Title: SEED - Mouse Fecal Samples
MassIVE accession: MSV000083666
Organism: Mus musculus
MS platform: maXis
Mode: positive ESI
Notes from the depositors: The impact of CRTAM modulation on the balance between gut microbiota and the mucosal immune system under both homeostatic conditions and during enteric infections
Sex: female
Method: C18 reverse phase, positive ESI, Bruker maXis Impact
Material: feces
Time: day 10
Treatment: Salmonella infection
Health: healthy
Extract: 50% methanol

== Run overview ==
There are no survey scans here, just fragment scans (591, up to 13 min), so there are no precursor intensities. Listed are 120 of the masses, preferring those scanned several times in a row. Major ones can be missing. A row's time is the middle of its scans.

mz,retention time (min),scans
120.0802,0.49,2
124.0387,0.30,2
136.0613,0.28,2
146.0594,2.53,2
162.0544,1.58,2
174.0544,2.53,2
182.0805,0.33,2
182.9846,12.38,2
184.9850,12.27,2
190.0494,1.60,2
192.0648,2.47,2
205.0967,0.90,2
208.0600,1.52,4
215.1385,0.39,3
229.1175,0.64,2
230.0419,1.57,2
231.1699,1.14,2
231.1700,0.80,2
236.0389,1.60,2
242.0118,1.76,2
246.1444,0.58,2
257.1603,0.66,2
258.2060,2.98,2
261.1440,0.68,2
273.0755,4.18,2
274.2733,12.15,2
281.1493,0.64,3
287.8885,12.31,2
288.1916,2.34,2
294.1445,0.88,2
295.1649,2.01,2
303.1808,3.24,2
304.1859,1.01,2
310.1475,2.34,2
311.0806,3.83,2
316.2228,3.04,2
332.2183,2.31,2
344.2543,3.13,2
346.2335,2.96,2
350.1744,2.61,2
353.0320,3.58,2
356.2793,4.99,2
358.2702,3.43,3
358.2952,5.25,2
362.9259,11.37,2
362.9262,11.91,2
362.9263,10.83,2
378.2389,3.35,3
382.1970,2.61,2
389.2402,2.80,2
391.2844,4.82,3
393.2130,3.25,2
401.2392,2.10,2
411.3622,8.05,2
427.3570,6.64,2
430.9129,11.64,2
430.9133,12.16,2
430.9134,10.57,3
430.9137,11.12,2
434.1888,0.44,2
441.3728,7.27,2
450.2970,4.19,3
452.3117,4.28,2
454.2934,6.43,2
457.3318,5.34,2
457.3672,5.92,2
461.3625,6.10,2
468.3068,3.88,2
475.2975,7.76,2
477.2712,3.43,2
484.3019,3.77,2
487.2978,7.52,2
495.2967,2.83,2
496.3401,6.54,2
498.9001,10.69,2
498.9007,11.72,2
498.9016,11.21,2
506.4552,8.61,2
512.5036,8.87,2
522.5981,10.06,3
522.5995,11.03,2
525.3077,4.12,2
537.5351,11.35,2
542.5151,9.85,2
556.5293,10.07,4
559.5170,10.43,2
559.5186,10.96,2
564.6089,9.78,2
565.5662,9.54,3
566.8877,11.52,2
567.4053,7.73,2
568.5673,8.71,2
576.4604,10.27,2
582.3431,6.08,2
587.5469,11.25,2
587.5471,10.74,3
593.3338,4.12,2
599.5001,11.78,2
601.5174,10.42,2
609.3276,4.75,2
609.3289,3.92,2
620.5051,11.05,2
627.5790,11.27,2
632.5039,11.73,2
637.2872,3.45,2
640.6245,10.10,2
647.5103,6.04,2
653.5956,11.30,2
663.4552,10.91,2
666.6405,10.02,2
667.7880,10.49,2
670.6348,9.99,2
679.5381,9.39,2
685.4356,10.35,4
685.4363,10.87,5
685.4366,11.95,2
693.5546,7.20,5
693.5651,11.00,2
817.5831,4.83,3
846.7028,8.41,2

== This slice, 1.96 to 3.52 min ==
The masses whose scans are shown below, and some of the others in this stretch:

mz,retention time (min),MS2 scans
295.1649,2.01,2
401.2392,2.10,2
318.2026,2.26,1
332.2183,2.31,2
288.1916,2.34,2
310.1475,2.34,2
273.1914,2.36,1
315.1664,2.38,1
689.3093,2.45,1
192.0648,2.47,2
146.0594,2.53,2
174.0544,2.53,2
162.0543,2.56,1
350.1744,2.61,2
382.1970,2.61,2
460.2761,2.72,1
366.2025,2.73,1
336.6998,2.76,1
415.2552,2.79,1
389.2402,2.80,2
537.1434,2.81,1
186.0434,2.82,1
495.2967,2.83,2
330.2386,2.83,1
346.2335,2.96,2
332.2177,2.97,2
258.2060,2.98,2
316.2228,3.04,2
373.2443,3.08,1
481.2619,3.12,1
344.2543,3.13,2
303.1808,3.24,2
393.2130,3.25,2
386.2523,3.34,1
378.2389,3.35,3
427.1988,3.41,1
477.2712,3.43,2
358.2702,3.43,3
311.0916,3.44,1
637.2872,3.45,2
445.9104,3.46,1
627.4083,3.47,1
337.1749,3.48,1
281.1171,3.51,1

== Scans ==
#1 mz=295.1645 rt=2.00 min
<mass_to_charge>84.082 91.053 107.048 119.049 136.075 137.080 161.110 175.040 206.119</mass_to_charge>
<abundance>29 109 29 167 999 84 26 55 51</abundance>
H-Tyr-Leu-OH, CC(C)CC(NC(=O)C(N)Cc1ccc(O)cc1)C(=O)O or a close isomer (C15H22N2O4, [M+H]+).
Structure candidates for C15H22N2O4 [M+H]+, most likely first: H-Tyr-Leu-OH, CC(C)CC(NC(=O)C(N)Cc1ccc(O)cc1)C(=O)O: 0.40; H-Tyr-Ile-OH, CCC(C)C(NC(=O)C(N)Cc1ccc(O)cc1)C(=O)O: 0.09; something else: 0.51
Fragment ions: 136.075 = C8H10NO+ loss of C7H13NO3; 119.049 = C8H7O+ loss of C7H16N2O3; 91.053 = C7H7+

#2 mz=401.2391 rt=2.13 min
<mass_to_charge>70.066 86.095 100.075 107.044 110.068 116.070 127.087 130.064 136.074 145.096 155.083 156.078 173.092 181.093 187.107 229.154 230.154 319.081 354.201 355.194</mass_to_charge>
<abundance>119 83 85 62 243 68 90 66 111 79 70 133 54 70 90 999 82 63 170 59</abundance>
Ion C18H33N4O6+, likely [M+H]+ of C18H32N4O6; structure open.
Structure candidates for C18H32N4O6 [M+H]+, most likely first: CCC(C)C(NC(=O)C1CCCN1C(=O)C(C)NC(=O)C(N)C(C)O)C(=O)O (in silico): 0.07; CCC(C)C(NC(=O)C1CCCN1C(=O)C(NC(=O)C(C)N)C(C)O)C(=O)O (in silico): 0.06; something else: 0.87
Fragment ions: 355.194 = C16H27N4O5+ loss of C2H6O; 354.201 = C17H28N3O5+ loss of CH5NO; 230.154 = C15H20NO+; 229.154 = C11H21N2O3+ loss of C7H12N2O3; 187.107 = C8H15N2O3+; 181.093 = C4H13N4O4+; 173.092 = C7H13N2O3+; 136.074 = C6H8N4+•; 130.064 = C9H8N+; 116.070 = C5H10NO2+; 107.044 = C2H7N2O3+; 100.075 = C5H10NO+; 70.066 = C4H8N+

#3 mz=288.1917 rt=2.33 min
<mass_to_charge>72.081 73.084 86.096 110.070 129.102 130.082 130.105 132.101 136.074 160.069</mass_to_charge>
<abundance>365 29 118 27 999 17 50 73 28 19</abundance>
Ion C13H26N3O4+, likely [M+H]+ of C13H25N3O4; structure open.
Structure candidates for C13H25N3O4 [M+H]+, most likely first: Gly-Val-Leu, CC(C)CC(NC(=O)C(NC(=O)CN)C(C)C)C(=O)O: 0.32; Gly-Val-Ile, CCC(C)C(NC(=O)C(NC(=O)CN)C(C)C)C(=O)O: 0.07; something else: 0.61
Fragment ions: 132.101 = C6H14NO2+ loss of C7H12N2O2; 129.102 = C6H13N2O+ loss of C7H13NO3; 86.096 = C5H12N+; 72.081 = C4H10N+

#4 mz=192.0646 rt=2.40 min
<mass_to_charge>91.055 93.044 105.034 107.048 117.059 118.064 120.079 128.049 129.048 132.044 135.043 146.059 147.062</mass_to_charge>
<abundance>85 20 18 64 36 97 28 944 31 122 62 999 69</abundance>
Level 2: (2-oxo-2,3-dihydro-1H-indol-3-yl)acetic acid | C10H9NO3 | [M+H]+ | O=C(O)CC1C(O)=Nc2ccccc21 Alternative with the same formula: 2-oxo-1,2,3,4-tetrahydroquinoline-4-carboxylic acid (O=C1CC(C(=O)O)c2ccccc2N1).
Fragment ions: 146.059 = C9H8NO+ loss of CH2O2; 132.044 = C8H6NO+ loss of C2H4O2; 128.049 = C9H6N+ loss of CH2O2 + H2O; 91.055 = C7H7+ loss of C3H3NO3

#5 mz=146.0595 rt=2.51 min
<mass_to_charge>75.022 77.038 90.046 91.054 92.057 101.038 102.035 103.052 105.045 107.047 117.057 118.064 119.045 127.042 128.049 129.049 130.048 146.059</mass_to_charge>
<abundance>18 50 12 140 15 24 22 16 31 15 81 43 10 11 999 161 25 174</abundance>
The ion is C9H8NO+. Class: Isoquinolines and derivatives. Possibly formed in the source.
Fragment ions: 146.059 = precursor; 128.049 = C9H6N+ loss of H2O; 118.064 = C8H8N+ loss of CO; 91.054 = C7H7+ loss of C2HNO; 77.038 = C6H5+ loss of C3H3NO

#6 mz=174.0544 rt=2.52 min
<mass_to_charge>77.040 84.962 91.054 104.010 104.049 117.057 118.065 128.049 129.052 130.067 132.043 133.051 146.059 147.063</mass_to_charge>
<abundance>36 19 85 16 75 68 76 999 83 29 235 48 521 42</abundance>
Elutes with scan 4, and the two masses fit one molecule, C10H9NO3, as [M+H]+ there and [M+H-H2O]+ here. The ion is then C10H8NO2+.
Fragment ions: 146.059 = C9H8NO+ loss of CO; 132.043 = C8H6NO+ loss of C2H2O; 128.049 = C9H6N+ loss of CH2O2; 118.065 = C8H8N+ loss of C2O2; 104.049 = C7H6N+ loss of C3H2O2; 91.054 = C7H7+ loss of C3HNO2

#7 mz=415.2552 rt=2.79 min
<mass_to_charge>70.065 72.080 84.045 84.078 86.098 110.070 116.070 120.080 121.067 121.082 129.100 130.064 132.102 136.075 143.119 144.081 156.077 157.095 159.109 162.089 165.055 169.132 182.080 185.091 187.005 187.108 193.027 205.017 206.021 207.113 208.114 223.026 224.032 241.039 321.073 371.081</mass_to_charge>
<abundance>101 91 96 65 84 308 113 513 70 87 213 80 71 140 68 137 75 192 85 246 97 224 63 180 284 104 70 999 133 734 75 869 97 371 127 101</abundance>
Low-mass fragments fit 144.081 C10H10N+, 132.102 C6H14NO2+, 130.064 C9H8N+, 120.080 C8H10N+, 116.070 C5H10NO2+, 110.070 C5H8N3+, 72.080 C4H10N+, 70.065 C4H8N+. Commonly read as 120.080 (phenylalanine immonium), 110.070 (histidine immonium), though other structures fit. No confident formula. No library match.

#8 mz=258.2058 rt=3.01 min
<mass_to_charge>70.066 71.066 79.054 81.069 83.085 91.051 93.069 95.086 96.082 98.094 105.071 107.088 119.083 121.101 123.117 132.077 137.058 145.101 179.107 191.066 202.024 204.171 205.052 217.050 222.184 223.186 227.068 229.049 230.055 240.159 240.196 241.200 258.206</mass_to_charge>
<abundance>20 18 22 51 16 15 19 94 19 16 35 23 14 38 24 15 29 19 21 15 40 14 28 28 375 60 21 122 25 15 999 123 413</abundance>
Ion C14H28NO3+, likely [M+H]+ of C14H27NO3; structure open.
Structure candidates for C14H27NO3 [M+H]+, most likely first: CC1NC(CCCCCCCC(=O)O)CCC1O: 0.21; something else: 0.79
Fragment ions: 258.206 = precursor; 240.196 = C14H26NO2+ loss of H2O; 222.184 = C14H24NO+ loss of 2 H2O; 95.086 = C7H11+ loss of C7H17NO3; 81.069 = C6H9+ loss of C8H19NO3

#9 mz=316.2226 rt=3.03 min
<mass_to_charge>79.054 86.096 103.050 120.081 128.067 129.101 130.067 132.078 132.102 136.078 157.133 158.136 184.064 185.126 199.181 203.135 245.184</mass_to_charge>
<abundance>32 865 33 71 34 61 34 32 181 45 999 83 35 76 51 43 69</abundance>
Ion C15H30N3O4+, likely [M+H]+ of C15H29N3O4; structure open.
Structure candidates for C15H29N3O4 [M+H]+, most likely first: Ala-Ile-Ile, CCC(C)C(NC(=O)C(NC(=O)C(C)N)C(C)CC)C(=O)O: 0.08; Ala-Ile-Leu, CCC(C)C(NC(=O)C(C)N)C(=O)NC(CC(C)C)C(=O)O: 0.06; Ala-Leu-Ile, CCC(C)C(NC(=O)C(CC(C)C)NC(=O)C(C)N)C(=O)O: 0.05; Ala-Leu-Leu, CC(C)CC(NC(=O)C(CC(C)C)NC(=O)C(C)N)C(=O)O: 0.03; something else: 0.78
Fragment ions: 245.184 = C12H25N2O3+ loss of C3H5NO; 157.133 = C8H17N2O+ loss of C7H13NO3; 132.102 = C6H14NO2+ loss of C9H16N2O2; 129.101 = C6H13N2O+ loss of C9H17NO3; 120.081 = C8H10N+; 86.096 = C5H12N+

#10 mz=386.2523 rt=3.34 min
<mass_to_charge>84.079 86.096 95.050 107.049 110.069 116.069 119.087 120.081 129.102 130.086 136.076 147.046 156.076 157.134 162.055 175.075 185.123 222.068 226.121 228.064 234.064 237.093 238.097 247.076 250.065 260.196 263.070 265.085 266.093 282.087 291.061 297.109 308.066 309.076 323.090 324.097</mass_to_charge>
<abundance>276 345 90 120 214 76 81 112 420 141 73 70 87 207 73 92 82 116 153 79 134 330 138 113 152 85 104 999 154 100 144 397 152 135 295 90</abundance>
Low-mass fragments fit 157.134 C8H17N2O+, 156.076 C6H10N3O2+, 136.076 C8H10NO+, 129.102 C6H13N2O+, 120.081 C8H10N+, 107.049 C7H7O+, 95.050 C6H7O+, 86.096 C5H12N+, 84.079 C5H10N+. Commonly read as 86.096 (leucine or isoleucine immonium), 84.079 (lysine or pipecolate immonium), though other structures fit. No confident formula. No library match.

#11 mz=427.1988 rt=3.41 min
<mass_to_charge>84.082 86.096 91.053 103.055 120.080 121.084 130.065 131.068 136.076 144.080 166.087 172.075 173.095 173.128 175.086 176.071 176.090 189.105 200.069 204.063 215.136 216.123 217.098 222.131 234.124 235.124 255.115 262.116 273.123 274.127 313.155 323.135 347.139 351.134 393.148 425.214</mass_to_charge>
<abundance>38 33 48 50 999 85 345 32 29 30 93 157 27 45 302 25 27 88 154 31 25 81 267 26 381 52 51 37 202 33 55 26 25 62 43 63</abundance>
[M+H]+ of C22H26N4O5; probably Asn-Phe-Phe, NC(=O)CC(N)C(=O)NC(Cc1ccccc1)C(=O)NC(Cc1ccccc1)C(=O)O or a near isomer. Class: Polypeptides.
Fragment ions: 351.134 = C20H19N2O4+ loss of C2H8N2O; 313.155 = C18H21N2O3+ loss of C4H6N2O2; 273.123 = C15H17N2O3+ loss of C7H10N2O2; 255.115 = C20H15+; 234.124 = C12H16N3O2+ loss of C10H11NO3; 216.123 = C10H18NO4+; 200.069 = C12H10NO2+; 175.086 = C10H11N2O+; 173.128 = C8H17N2O2+; 172.075 = C11H10NO+; 166.087 = C9H12NO2+; 130.065 = C9H8N+; 120.080 = C8H10N+; 103.055 = C8H7+

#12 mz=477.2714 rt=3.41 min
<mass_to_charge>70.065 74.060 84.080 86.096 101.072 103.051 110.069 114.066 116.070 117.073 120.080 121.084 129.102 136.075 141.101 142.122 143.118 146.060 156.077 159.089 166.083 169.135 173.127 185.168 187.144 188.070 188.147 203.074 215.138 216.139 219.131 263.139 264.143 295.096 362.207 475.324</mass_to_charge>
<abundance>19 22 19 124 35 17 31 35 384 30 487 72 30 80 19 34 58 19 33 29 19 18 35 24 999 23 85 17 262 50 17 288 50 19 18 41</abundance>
Ion C24H37N4O6+, likely [M+H]+ of C24H36N4O6; structure open.
Structure candidates for C24H36N4O6 [M+H]+, most likely first: CCC(C)C(NC(=O)C(N)C(C)O)C(=O)NC(Cc1ccccc1)C(=O)N1CCCC1C(=O)O (in silico): 0.13; CC(C)CC(NC(=O)C(N)C(C)O)C(=O)NC(Cc1ccccc1)C(=O)N1CCCC1C(=O)O (in silico): 0.08; something else: 0.79
Fragment ions: 263.139 = C14H19N2O3+; 215.138 = C10H19N2O3+; 187.144 = C9H19N2O2+; 143.118 = C7H15N2O+; 136.075 = C8H10NO+; 120.080 = C8H10N+; 116.070 = C5H10NO2+; 86.096 = C5H12N+

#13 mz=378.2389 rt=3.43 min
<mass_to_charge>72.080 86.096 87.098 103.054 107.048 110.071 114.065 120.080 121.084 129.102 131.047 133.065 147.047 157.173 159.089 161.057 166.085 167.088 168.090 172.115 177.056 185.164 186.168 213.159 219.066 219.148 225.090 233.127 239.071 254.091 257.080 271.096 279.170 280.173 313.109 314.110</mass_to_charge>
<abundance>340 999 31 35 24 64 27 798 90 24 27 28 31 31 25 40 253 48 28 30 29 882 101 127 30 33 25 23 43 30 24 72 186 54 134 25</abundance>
Ion C20H32N3O4+, likely [M+H]+ of C20H31N3O4; structure open. Class: Polypeptides.
Structure candidates for C20H31N3O4 [M+H]+, most likely first: Val-Leu-Phe, CC(C)CC(NC(=O)C(N)C(C)C)C(=O)NC(Cc1ccccc1)C(=O)O: 0.19; Val-Ile-Phe, CCC(C)C(NC(=O)C(N)C(C)C)C(=O)NC(Cc1ccccc1)C(=O)O: 0.08; something else: 0.73
Fragment ions: 279.170 = C15H23N2O3+ loss of C5H9NO; 213.159 = C11H21N2O2+ loss of C9H11NO2; 185.164 = C10H21N2O+ loss of C10H11NO3; 166.085 = C9H12NO2+; 120.080 = C8H10N+; 110.071 = C5H8N3+; 86.096 = C5H12N+; 72.080 = C4H10N+

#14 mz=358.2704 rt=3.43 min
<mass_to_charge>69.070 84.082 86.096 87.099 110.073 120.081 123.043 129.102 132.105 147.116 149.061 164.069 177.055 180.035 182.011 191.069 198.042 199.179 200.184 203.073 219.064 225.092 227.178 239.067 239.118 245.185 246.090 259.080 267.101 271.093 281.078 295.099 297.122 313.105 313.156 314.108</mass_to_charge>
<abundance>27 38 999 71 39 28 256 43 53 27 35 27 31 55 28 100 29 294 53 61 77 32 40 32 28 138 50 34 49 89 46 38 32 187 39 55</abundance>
Ion C18H36N3O4+, likely [M+H]+ of C18H35N3O4; structure open.
Structure candidates for C18H35N3O4 [M+H]+, most likely first: Leu-leu-leu, CC(C)CC(N)C(=O)NC(CC(C)C)C(=O)NC(CC(C)C)C(=O)O: 0.21; Leu-Ile-Ile, CCC(C)C(NC(=O)C(NC(=O)C(N)CC(C)C)C(C)CC)C(=O)O: 0.10; Ile-Ile-Ile, CCC(C)C(N)C(=O)NC(C(=O)NC(C(=O)O)C(C)CC)C(C)CC: 0.09; Leu-Leu-Ile, CCC(C)C(NC(=O)C(CC(C)C)NC(=O)C(N)CC(C)C)C(=O)O: 0.05; Leucyl-leucyl-norleucine, CCCCC(NC(=O)C(CC(C)C)NC(=O)C(N)CC(C)C)C(=O)O: 0.05; something else: 0.50
Fragment ions: 245.185 = C12H25N2O3+ loss of C6H11NO; 227.178 = C17H23+; 199.179 = C11H23N2O+ loss of C7H13NO3; 191.069 = C11H11O3+; 129.102 = C6H13N2O+; 123.043 = C7H7O2+; 86.096 = C5H12N+

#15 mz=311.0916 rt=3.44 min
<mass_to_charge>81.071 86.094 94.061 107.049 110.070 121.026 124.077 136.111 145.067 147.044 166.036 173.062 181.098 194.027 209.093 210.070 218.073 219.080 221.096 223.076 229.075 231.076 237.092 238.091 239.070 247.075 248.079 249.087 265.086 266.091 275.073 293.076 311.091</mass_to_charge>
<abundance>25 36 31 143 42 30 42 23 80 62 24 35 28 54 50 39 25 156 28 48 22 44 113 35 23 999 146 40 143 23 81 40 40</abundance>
Ion C18H15O5+, likely [M+H]+ of C18H14O5; structure open. A better scan would help confirm this.
Fragment ions: 311.091 = precursor; 265.086 = C17H13O3+ loss of CH2O2; 247.075 = C17H11O2+ loss of CH2O2 + H2O; 219.080 = C16H11O+ loss of C2H4O4; 147.044 = C9H7O2+ loss of C9H8O3; 107.049 = C7H7O+

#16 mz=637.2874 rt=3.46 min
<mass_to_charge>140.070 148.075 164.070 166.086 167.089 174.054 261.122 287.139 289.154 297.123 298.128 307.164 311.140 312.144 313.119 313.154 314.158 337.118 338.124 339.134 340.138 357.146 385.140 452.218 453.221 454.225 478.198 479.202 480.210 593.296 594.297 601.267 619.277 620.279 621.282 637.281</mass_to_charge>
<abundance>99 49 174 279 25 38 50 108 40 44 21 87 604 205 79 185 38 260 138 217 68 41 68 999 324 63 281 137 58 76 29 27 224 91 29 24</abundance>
Ion C33H41N4O9+, likely [M+H]+ of C33H40N4O9; structure open.
Structure candidates for C33H40N4O9 [M+H]+, most likely first: CC1=C(CCC(=O)O)C(=Cc2[nH]c(CC3NC(=O)C(C(O)CO)=C3C)c(C)c2CCC(=O)O)N=C1C=C1NC(=O)C(C)=C1CCO (in silico): 0.06; Cc1c(C=O)[nH]c(Cc2[nH]c3c(c2C)C(=O)C(C(=O)O)C3c2[nH]c(CC3NC(=O)C(CO)C3C)c(C)c2CCC(=O)O)c1CCO (in silico): 0.04; something else: 0.90
Fragment ions: 637.281 = precursor; 619.277 = C33H39N4O8+ loss of H2O; 593.296 = C32H41N4O7+ loss of CO2; 480.210 = C26H30N3O6+ loss of C7H11NO3; 357.146 = C24H21O3+; 339.134 = C19H19N2O4+; 338.124 = C19H18N2O4+•; 337.118 = C19H17N2O4+; 313.154 = C18H21N2O3+; 313.119 = C17H17N2O4+; 311.140 = C18H19N2O3+; 307.164 = C16H23N2O4+; 297.123 = C17H17N2O3+; 289.154 = C16H21N2O3+; 287.139 = C16H19N2O3+; 261.122 = C14H17N2O3+; 166.086 = C9H12NO2+; 164.070 = C9H10NO2+; 148.075 = C9H10NO+; 140.070 = C7H10NO2+

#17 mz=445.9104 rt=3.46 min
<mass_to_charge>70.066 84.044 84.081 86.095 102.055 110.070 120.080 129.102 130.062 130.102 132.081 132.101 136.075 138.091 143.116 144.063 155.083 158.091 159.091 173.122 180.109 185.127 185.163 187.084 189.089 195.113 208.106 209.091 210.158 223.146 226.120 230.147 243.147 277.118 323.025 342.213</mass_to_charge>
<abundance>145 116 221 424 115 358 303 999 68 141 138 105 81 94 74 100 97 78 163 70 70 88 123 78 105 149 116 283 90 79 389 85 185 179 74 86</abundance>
Low-mass fragments fit 159.091 C10H11N2+, 158.091 C6H12N3O2+, 120.080 C8H10N+, 110.070 C5H8N3+, 102.055 C4H8NO2+, 86.095 C5H12N+, 84.081 C5H10N+, 84.044 C4H6NO+, 70.066 C4H8N+. Commonly read as 159.091 (tryptophan immonium), 120.080 (phenylalanine immonium), 110.070 (histidine immonium), though other structures fit. No confident formula. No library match.

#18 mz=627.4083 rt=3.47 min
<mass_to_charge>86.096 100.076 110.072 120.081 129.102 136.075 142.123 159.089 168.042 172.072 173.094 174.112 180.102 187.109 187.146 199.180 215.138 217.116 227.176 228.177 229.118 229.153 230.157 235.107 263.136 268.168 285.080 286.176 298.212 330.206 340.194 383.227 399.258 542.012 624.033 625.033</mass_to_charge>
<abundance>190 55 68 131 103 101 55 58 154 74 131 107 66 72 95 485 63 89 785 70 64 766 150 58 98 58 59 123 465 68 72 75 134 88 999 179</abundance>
Ion C30H55N6O8+, likely [M+H]+ of C30H54N6O8; structure open.
Fragment ions: 399.258 = C19H35N4O5+; 383.227 = C18H31N4O5+; 330.206 = C20H28NO3+; 298.212 = C15H28N3O3+; 286.176 = C13H24N3O4+; 285.080 = C10H13N4O6+; 268.168 = C18H22NO+; 235.107 = C12H15N2O3+; 229.153 = C11H21N2O3+; 215.138 = C10H19N2O3+; 199.180 = C11H23N2O+; 180.102 = C10H14NO2+; 174.112 = C8H16NO3+; 173.094 = C10H11N3+•; 142.123 = C8H16NO+; 136.075 = C8H10NO+; 129.102 = C6H13N2O+; 120.081 = C8H10N+; 110.072 = C5H8N3+; 86.096 = C5H12N+

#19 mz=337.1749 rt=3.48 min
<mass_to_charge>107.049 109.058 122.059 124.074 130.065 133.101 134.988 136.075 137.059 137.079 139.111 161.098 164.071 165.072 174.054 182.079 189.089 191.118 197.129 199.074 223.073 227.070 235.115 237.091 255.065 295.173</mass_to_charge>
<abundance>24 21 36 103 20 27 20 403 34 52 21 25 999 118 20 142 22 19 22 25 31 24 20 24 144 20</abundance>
Ion formula probably C17H25N2O5+.
Fragment ions: 164.071 = C9H10NO2+ loss of C8H15NO3; 136.075 = C8H10NO+; 124.074 = C7H10NO+

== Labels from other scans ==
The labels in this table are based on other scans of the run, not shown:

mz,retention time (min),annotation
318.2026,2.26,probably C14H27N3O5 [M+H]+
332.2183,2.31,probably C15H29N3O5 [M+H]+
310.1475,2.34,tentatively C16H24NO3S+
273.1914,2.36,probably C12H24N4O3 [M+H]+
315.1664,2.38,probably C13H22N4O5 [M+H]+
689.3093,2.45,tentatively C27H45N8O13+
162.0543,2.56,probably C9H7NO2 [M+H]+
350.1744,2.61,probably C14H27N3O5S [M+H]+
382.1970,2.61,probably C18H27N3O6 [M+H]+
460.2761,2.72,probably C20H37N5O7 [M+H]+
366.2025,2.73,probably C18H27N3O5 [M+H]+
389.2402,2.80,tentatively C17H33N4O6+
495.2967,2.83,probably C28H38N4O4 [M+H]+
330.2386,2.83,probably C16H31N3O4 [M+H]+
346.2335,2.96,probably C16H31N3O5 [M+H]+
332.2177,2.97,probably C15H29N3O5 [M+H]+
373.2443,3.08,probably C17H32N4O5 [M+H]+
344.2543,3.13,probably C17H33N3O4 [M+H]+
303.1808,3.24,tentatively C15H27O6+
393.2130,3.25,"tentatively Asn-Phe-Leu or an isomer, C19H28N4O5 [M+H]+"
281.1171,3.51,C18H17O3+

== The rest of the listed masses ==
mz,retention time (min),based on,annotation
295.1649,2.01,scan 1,"H-Tyr-Leu-OH or an isomer, C15H22N2O4 [M+H]+"
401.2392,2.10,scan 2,probably C18H32N4O6 [M+H]+
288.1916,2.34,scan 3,probably C13H25N3O4 [M+H]+
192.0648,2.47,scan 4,"putatively (2-oxo-2,3-dihydro-1H-indol-3-yl)acetic acid or an isomer, C10H9NO3 [M+H]+"
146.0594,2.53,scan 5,C9H8NO+
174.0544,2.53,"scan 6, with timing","probably [M+H-H2O]+ of the molecule that gives 192.0648 (putatively (2-oxo-2,3-dihydro-1H-indol-3-yl)acetic acid or an isomer)"
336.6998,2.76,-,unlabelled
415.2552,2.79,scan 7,unlabelled
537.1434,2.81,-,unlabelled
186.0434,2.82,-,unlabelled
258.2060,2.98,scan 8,probably C14H27NO3 [M+H]+
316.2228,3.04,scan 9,probably C15H29N3O4 [M+H]+
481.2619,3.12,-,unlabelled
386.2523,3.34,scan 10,unlabelled
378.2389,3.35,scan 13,probably C20H31N3O4 [M+H]+
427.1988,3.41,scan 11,"likely Asn-Phe-Phe or an isomer, C22H26N4O5 [M+H]+"
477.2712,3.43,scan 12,probably C24H36N4O6 [M+H]+
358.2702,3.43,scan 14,probably C18H35N3O4 [M+H]+
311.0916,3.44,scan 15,probably C18H14O5 [M+H]+
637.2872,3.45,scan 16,probably C33H40N4O9 [M+H]+
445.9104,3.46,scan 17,unlabelled
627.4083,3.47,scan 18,probably C30H54N6O8 [M+H]+
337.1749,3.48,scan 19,tentatively C17H25N2O5+

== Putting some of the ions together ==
- At 2.47 min, 2 masses probably come from one molecule, putatively (2-oxo-2,3-dihydro-1H-indol-3-yl)acetic acid or an isomer (C10H9NO3): 192.0648 [M+H]+ and 174.0544 [M+H-H2O]+.